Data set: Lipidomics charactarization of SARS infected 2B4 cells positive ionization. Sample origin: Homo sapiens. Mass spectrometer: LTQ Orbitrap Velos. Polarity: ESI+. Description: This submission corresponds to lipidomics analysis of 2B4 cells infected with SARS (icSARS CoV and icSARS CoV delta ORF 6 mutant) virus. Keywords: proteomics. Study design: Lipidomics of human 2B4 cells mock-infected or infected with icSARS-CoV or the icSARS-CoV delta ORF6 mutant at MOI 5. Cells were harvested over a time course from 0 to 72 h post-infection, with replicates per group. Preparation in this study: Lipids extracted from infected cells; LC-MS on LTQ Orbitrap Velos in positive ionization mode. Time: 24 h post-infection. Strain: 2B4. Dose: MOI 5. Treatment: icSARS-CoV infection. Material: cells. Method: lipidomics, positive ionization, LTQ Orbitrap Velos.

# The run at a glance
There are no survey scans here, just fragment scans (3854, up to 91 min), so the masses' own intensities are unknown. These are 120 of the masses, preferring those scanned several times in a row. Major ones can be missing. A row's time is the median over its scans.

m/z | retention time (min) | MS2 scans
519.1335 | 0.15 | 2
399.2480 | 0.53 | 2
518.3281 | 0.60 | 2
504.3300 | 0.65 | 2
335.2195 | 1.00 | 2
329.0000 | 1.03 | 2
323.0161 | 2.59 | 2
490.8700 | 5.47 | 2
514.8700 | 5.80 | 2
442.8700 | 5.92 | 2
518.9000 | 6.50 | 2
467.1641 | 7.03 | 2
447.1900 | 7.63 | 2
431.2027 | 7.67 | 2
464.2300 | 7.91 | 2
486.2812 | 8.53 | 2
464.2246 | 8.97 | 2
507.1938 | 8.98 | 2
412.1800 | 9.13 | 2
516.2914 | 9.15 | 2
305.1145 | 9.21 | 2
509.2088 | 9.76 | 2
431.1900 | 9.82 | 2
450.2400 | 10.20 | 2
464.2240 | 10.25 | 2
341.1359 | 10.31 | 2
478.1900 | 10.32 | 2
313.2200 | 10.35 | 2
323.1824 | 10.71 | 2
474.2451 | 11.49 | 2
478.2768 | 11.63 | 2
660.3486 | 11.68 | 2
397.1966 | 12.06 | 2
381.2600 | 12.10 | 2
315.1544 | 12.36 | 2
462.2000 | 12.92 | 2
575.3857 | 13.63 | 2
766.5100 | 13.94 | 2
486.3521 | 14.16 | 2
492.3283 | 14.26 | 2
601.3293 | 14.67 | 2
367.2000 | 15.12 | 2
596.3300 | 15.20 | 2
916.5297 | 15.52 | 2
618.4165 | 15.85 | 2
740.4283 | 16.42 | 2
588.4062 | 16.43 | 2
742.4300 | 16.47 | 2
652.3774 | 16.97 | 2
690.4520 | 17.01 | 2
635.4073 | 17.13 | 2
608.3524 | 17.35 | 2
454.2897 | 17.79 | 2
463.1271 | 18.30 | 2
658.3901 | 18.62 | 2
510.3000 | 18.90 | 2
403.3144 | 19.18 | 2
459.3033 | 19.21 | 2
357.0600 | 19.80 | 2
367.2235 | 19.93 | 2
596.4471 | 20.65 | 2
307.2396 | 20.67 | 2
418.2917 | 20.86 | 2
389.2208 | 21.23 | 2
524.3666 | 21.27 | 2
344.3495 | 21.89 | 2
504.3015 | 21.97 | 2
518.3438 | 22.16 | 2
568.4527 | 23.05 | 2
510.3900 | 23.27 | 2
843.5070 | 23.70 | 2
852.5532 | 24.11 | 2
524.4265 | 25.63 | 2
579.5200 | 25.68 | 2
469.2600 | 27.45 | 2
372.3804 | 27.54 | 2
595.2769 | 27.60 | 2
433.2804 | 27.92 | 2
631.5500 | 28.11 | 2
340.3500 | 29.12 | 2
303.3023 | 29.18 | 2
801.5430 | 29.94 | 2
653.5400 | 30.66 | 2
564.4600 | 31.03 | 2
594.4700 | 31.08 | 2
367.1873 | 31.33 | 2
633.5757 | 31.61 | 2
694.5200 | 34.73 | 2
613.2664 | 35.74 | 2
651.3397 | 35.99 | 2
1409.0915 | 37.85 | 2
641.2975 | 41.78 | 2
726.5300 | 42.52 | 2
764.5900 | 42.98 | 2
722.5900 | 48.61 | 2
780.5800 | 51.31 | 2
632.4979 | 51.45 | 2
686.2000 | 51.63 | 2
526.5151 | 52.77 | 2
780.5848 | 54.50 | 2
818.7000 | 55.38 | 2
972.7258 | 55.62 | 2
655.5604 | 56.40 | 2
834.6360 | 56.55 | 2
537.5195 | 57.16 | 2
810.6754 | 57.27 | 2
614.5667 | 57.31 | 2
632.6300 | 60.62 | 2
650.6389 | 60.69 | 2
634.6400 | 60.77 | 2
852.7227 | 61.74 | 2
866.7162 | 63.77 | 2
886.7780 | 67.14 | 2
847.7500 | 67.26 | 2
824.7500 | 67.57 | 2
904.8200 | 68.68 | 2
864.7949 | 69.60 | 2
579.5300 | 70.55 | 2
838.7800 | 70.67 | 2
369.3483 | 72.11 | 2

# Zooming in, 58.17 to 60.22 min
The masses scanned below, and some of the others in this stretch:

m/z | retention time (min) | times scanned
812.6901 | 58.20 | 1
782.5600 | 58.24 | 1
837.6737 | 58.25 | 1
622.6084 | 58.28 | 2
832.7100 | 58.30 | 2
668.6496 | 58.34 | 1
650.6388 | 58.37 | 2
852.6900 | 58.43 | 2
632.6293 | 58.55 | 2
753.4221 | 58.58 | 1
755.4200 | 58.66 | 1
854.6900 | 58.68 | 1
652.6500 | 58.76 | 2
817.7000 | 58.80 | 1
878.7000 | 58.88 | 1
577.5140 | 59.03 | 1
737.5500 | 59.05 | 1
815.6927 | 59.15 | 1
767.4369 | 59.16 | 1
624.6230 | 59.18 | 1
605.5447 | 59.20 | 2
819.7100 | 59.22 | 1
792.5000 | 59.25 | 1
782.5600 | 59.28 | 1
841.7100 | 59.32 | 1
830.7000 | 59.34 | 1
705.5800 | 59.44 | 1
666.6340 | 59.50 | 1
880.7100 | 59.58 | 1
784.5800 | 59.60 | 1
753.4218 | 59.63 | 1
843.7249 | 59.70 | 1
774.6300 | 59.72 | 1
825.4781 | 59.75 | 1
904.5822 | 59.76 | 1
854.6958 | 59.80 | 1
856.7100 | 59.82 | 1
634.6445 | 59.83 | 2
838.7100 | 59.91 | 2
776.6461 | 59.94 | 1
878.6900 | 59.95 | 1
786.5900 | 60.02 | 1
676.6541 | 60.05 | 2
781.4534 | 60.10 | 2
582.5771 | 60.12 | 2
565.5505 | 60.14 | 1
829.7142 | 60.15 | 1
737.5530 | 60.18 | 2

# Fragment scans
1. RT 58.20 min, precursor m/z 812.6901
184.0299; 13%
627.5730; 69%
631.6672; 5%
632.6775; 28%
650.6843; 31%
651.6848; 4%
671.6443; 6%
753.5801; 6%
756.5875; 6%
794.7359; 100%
Ion formula C48H94NO8+; adduct and structure open. This scan alone may not settle the call.

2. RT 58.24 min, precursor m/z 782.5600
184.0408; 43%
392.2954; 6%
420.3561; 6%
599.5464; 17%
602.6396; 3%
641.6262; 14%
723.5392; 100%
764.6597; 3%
Ion formula C42H82NNaO8P+; adduct and structure open. This scan alone may not settle the call.

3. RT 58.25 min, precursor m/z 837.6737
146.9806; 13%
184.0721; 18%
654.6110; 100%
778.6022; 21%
Likely the lipid SM 42:1;O2 (C47H95N2O6P, [M+Na]+).
Peak assignments: 146.9806 C2H5NaO4P+ | 778.6022 C44H86NNaO6P+ (C3H9N lost)

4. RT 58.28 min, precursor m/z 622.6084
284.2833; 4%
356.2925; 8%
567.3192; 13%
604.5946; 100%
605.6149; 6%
Best ion formula, uncertain: C40H80NO3+.

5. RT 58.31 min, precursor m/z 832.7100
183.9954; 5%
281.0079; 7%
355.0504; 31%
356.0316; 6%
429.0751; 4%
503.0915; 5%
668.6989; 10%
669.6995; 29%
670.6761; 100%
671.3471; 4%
Best ion formula, uncertain: C48H96NO9+. What was isolated is the M+2 isotope of that ion.

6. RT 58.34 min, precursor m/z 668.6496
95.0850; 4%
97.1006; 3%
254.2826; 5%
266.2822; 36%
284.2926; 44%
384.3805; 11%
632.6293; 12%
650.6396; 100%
C42H86NO4+; most likely C42H85NO4 as [M+H]+. No structure assigned. Likely class: Sphingolipids.
Peak assignments: 254.2826 C17H36N+ | 266.2822 C18H36N+ | 284.2926 C18H38NO+ | 384.3805 C24H50NO2+ | 632.6293 C42H82NO2+ (2 H2O lost) | 650.6396 C42H84NO3+ (H2O lost)

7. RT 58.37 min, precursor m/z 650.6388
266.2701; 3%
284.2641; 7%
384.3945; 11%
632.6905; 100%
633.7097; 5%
Comes out with scan 6, and the two masses fit one molecule, C42H85NO4, as [M+H]+ there and [M+H-H2O]+ here. So this ion is probably C42H84NO3+.

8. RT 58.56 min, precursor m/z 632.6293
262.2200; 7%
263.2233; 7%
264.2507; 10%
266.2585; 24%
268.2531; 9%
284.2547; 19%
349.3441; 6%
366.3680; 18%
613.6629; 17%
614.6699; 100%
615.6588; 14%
Ion formula C42H82NO2+; adduct and structure open. This scan alone may not settle the call.

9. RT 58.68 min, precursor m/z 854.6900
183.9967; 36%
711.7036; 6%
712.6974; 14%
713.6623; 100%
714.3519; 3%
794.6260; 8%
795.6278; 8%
Best ion formula, uncertain: C50H97NO7P+. This scan alone may not settle the call.

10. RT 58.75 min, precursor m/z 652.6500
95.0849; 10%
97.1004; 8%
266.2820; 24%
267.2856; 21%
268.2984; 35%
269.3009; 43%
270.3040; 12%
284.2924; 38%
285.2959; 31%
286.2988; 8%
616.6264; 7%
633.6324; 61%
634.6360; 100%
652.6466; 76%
Reads as inorganic or metal-containing ion. This scan alone may not settle the call.

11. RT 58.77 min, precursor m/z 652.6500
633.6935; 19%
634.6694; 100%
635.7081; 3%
Reads as inorganic or metal-containing ion. This scan alone may not settle the call.

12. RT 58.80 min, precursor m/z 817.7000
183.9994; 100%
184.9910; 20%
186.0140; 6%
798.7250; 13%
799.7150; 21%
Best ion formula, uncertain: C47H96N2O6P+. What was isolated is the M+2 isotope of that ion.

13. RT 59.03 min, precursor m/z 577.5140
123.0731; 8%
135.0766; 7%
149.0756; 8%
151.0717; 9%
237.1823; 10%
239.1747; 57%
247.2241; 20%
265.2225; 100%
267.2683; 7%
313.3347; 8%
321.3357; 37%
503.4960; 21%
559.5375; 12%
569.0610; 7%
Ion formula C37H69O4+; adduct and structure open. This scan alone may not settle the call.

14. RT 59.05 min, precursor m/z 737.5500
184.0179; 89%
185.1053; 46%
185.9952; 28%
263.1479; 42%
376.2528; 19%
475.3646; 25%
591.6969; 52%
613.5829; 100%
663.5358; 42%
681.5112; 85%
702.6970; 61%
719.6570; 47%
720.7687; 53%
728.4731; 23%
Best ion formula, uncertain: C42H78N2O6P+. This scan alone may not settle the call.

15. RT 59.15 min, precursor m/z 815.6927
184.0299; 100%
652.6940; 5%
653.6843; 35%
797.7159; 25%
Likely the lipid SM 42:1;O2 (C47H95N2O6P, [M+H]+).
Peak assignments: 652.6940 C43H90NO2+ | 653.6843 C42H89N2O2+

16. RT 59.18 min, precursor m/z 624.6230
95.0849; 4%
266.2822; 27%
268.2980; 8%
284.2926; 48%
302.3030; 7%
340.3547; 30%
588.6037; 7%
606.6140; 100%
Lipid Cer 40:0;O2 (C40H81NO3, [M+H]+), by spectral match.
Peak assignments: 95.0849 C7H11+ | 266.2822 C18H36N+ | 268.2980 C18H38N+ | 284.2926 C18H38NO+ | 302.3030 C18H40NO2+ | 340.3547 C22H46NO+ | 588.6037 C40H78NO+ (2 H2O lost) | 606.6140 C40H80NO2+ (H2O lost)

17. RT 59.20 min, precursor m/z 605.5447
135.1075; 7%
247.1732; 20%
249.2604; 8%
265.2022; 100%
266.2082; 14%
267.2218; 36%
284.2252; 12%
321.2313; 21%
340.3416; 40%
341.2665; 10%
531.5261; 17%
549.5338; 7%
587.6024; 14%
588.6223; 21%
Ion formula C39H73O4+; adduct and structure open. This scan alone may not settle the call.

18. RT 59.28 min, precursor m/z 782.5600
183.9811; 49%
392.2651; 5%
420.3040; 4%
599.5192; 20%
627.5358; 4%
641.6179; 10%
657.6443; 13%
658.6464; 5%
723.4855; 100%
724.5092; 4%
Likely the lipid PC 34:1 (C42H82NO8P, [M+Na]+).
Peak assignments: 420.3040 C23H43NNaO4+ | 723.4855 C39H73NaO8P+ (C3H9N lost)

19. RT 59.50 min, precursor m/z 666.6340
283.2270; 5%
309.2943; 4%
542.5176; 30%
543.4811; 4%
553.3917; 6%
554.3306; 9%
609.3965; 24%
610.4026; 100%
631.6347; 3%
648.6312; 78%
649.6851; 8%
Best ion formula, uncertain: C42H84NO4+. This scan alone may not settle the call.

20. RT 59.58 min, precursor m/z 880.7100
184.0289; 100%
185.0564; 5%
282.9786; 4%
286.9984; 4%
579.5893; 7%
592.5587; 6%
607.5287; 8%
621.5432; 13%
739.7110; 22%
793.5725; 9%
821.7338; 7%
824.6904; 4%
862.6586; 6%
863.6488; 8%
Tentatively the lipid PC O-44:4 (C52H98NO7P, [M+H]+). This scan alone may not settle the call.
Peak assignments: 185.0564 C5H14O5P+

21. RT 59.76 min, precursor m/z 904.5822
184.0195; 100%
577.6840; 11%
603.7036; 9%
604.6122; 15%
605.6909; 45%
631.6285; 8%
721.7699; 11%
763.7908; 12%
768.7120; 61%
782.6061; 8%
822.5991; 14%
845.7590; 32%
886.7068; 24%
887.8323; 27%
Best ion formula, uncertain: C47H87NO13P+. This scan alone may not settle the call. Much of the strong signal is not assigned to this ion.

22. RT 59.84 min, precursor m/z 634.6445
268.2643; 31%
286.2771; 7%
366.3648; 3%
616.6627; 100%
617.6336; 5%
Best ion formula, uncertain: C42H84NO2+. Much of the strong signal is not assigned to this ion.

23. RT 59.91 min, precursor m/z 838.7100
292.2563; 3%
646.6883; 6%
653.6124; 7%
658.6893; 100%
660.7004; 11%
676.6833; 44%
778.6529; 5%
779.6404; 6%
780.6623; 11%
Ion formula C50H96NO8+; adduct and structure open. This scan alone may not settle the call.

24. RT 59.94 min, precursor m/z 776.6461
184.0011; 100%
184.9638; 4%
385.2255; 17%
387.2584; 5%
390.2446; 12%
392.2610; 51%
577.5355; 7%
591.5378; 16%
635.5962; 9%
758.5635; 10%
Best ion formula, uncertain: C44H91NO7P+. This scan alone may not settle the call.

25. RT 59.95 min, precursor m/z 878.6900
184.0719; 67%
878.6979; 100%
C52H97NO7P+; most likely C52H96NO7P as [M+H]+. No structure assigned. Likely class: Glycerophospholipids.
Peak assignments: 184.0719 C5H15NO4P+ | 878.6979 precursor

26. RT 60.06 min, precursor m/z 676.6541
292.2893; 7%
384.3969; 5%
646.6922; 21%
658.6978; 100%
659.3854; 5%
Ion formula C44H86NO3+; adduct and structure open. This scan alone may not settle the call. Much of the strong signal is not assigned to this ion.

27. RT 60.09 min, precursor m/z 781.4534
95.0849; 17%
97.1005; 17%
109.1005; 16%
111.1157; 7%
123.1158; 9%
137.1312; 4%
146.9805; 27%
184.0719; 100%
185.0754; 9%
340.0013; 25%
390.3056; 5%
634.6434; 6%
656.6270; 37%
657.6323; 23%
By mass alone: 123.1158 C9H15+, 111.1157 C8H15+, 109.1005 C8H13+, 97.1005 C7H13+, 95.0849 C7H11+.

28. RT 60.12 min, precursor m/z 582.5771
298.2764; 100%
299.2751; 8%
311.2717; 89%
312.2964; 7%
Best ion formula, uncertain: C37H76NO3+. This scan alone may not settle the call.

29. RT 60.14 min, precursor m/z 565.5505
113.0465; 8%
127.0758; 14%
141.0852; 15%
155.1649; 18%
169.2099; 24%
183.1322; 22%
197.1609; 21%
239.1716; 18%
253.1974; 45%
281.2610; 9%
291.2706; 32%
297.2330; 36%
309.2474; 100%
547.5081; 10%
Ion formula C37H73O3+; adduct and structure open. This ion alone may not settle the call. Much of the strong signal is not assigned to this ion.

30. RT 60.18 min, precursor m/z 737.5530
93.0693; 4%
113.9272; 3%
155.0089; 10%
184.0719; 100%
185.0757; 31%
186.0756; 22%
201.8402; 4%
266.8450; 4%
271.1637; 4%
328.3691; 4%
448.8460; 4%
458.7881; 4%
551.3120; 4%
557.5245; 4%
Likely the lipid SM 37:5;O2 (C42H77N2O6P, [M+H]+).
Peak assignments: 155.0089 C3H8O5P+ | 184.0719 C5H15NO4P+

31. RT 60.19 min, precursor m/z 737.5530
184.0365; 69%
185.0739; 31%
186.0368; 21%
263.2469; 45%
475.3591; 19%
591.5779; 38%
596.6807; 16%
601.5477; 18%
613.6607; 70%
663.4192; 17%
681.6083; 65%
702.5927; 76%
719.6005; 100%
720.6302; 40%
Best ion formula, uncertain: C42H78N2O6P+. This scan alone may not settle the call. Much of the strong signal is not assigned to this ion.

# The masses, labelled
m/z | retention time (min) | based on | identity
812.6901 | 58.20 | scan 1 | probably C48H94NO8+
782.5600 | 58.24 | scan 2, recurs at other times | probably C42H82NNaO8P+ (perhaps background, or a peak's tail)
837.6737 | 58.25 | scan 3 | likely SM 42:1;O2, C47H95N2O6P [M+Na]+
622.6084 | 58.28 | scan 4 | tentatively C40H80NO3+
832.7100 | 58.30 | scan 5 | perhaps an isotope peak of C48H96NO9+
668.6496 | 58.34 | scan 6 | probably C42H85NO4 [M+H]+
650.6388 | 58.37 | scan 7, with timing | probably [M+H-H2O]+ of the molecule that gives 668.6496 (C42H85NO4)
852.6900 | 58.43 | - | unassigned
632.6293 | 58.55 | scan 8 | probably C42H82NO2+
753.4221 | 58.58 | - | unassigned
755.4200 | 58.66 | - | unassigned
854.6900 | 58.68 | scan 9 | tentatively C50H97NO7P+
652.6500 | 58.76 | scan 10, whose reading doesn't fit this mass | unassigned
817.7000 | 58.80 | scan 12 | perhaps an isotope peak of C47H96N2O6P+
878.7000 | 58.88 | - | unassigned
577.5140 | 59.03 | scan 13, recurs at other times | probably C37H69O4+ (perhaps background, or a peak's tail)
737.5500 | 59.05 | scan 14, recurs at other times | tentatively C42H78N2O6P+ (perhaps background, or a peak's tail)
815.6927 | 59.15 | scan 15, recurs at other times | likely SM 42:1;O2, C47H95N2O6P [M+H]+ (perhaps background, or a peak's tail)
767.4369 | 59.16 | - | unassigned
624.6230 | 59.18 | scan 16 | putatively Cer 40:0;O2, C40H81NO3 [M+H]+
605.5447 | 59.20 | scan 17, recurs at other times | probably C39H73O4+ (perhaps background, or a peak's tail)
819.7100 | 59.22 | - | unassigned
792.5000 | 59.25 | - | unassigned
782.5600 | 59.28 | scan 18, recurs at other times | likely PC 34:1, C42H82NO8P [M+Na]+ (perhaps background, or a peak's tail)
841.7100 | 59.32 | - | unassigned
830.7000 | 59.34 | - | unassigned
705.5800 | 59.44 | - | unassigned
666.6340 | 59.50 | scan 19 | tentatively C42H84NO4+
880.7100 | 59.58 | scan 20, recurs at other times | tentatively PC O-44:4, C52H98NO7P [M+H]+ (perhaps background, or a peak's tail)
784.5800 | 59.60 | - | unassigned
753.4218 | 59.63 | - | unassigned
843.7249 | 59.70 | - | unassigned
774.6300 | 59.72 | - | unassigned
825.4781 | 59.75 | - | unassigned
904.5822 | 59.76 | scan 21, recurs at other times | tentatively C47H87NO13P+ (the spectrum may be mixed) (perhaps background, or a peak's tail)
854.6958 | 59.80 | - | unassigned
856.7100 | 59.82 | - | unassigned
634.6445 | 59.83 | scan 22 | tentatively C42H84NO2+ (the spectrum may be mixed)
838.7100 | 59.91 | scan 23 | probably C50H96NO8+
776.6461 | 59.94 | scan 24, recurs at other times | tentatively C44H91NO7P+ (perhaps background, or a peak's tail)
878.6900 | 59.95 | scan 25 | probably C52H96NO7P [M+H]+
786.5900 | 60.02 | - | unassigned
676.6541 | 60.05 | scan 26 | probably C44H86NO3+ (the spectrum may be mixed)
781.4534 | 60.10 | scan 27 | unassigned
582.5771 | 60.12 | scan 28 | tentatively C37H76NO3+
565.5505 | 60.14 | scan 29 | probably C37H73O3+ (the spectrum may be mixed)
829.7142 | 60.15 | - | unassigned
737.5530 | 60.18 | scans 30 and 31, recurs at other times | likely SM 37:5;O2, C42H77N2O6P [M+H]+ (perhaps background, or a peak's tail)

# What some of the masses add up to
- At 58.34 min, 2 masses probably come from one molecule, C42H85NO4: 668.6496 [M+H]+ and 650.6388 [M+H-H2O]+.